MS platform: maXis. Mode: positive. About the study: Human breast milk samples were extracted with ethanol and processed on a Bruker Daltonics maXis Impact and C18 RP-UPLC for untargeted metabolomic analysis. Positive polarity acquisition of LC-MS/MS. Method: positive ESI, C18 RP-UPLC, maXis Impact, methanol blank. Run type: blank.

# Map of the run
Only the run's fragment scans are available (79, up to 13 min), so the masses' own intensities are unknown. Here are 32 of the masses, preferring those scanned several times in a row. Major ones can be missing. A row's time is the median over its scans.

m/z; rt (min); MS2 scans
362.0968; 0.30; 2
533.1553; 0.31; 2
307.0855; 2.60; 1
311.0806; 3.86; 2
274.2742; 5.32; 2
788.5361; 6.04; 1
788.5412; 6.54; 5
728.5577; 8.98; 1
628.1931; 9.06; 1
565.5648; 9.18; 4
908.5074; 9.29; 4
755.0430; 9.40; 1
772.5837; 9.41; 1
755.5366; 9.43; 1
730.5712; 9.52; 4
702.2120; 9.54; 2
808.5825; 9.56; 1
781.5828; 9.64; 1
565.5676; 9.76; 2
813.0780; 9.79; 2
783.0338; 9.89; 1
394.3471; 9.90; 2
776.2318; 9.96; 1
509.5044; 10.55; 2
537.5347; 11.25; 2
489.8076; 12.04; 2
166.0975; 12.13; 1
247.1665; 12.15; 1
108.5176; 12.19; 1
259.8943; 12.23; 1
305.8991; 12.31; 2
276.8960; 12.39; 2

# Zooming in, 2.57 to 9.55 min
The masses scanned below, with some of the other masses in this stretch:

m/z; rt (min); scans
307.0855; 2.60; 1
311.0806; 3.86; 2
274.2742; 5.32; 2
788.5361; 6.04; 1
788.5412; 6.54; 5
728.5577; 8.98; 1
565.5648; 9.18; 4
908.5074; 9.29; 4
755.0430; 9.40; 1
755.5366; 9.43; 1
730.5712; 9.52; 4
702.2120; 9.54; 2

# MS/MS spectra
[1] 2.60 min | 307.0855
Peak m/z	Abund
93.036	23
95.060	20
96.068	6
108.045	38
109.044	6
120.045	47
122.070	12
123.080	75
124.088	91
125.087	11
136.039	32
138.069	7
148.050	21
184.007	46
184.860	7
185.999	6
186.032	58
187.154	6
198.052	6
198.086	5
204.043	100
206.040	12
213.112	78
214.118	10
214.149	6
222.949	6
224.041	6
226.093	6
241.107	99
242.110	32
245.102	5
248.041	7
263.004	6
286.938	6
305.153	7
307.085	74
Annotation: Fragment formulas: 186.032 C6H8N3O2S+, 124.088 C6H10N3+, 123.080 C8H11O+. Ion C13H15N4O3S+, likely [M+H]+ of C13H14N4O3S; structure open. (p = 0.96).
Ranked candidates for C13H14N4O3S [M+H]+: Cc1cc(C)nc(NS(=O)(=O)c2ccc(NC=O)cc2)n1 (0.48) | C=Nc1ccc(S(=O)(=O)Nc2nc(C)cc(C)n2)cc1O (in silico) (0.04) | other (0.48)

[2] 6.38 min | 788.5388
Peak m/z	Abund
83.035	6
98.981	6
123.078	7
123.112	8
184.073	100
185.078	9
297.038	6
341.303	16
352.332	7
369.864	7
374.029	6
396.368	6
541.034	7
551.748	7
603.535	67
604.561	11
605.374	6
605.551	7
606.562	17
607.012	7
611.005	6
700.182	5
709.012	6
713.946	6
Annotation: Assigned product ions: 605.551 C39H73O4+, 603.535 C39H71O4+. phosphatidylserine; PS 36:2; C42H78NO10P; [M+H]+.

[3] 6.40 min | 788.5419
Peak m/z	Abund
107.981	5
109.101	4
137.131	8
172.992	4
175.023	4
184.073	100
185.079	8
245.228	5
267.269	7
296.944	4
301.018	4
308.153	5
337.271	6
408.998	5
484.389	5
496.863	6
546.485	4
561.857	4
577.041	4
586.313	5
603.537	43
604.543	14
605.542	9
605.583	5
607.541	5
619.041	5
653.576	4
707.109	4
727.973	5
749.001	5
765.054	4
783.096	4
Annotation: Fragments: 603.537 C39H71O4+, 267.269 C18H35O+, 245.228 C18H29+, 175.023 C6H7O6+, 109.101 C8H13+. Lipid: PS 36:2 (C42H78NO10P, [M+H]+). Only the total of carbons and double bonds is known.

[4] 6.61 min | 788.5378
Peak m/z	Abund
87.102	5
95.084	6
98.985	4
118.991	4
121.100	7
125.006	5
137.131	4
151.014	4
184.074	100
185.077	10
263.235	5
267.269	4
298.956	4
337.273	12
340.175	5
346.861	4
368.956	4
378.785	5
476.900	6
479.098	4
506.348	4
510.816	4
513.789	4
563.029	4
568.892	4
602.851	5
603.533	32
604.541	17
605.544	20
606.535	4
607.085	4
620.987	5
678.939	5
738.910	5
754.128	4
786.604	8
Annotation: Assigned ions: 604.541 C35H75NO4P+, 603.533 C39H71O4+, 184.074 C5H15NO4P+. Ion C42H79NO10P+, likely [M+H]+ of C42H78NO10P; structure open. (p = 0.91) Likely class: Glycerophospholipids.

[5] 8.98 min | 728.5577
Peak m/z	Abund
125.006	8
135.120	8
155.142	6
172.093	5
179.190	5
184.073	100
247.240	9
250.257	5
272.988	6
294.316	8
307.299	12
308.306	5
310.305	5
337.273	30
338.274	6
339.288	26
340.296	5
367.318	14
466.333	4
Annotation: Peaks explained: 339.288 C21H39O3+, 337.273 C21H37O3+, 307.299 C21H39O+, 184.073 C5H15NO4P+. Composition C41H79NO7P+; not identified further. (p = 1.00)

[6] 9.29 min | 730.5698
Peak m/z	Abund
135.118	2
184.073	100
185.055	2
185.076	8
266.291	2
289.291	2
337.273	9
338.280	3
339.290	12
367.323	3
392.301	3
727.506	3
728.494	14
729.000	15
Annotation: Assigned ions: 339.290 C21H39O3+, 337.273 C21H37O3+, 184.073 C5H15NO4P+. Composition C41H81NO7P+; not identified further. (p = 1.00)

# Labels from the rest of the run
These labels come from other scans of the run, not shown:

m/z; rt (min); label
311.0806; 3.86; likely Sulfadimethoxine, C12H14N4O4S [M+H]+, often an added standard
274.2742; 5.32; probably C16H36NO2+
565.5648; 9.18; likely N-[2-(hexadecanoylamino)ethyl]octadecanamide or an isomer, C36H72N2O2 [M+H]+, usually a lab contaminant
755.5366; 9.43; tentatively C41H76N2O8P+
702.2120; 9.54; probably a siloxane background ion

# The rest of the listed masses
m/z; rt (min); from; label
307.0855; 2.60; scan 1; probably C13H14N4O3S [M+H]+
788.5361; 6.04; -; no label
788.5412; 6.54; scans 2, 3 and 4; PS 36:2, C42H78NO10P [M+H]+
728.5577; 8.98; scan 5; C41H79NO7P+
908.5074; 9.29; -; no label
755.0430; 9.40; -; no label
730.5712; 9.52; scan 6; C41H81NO7P+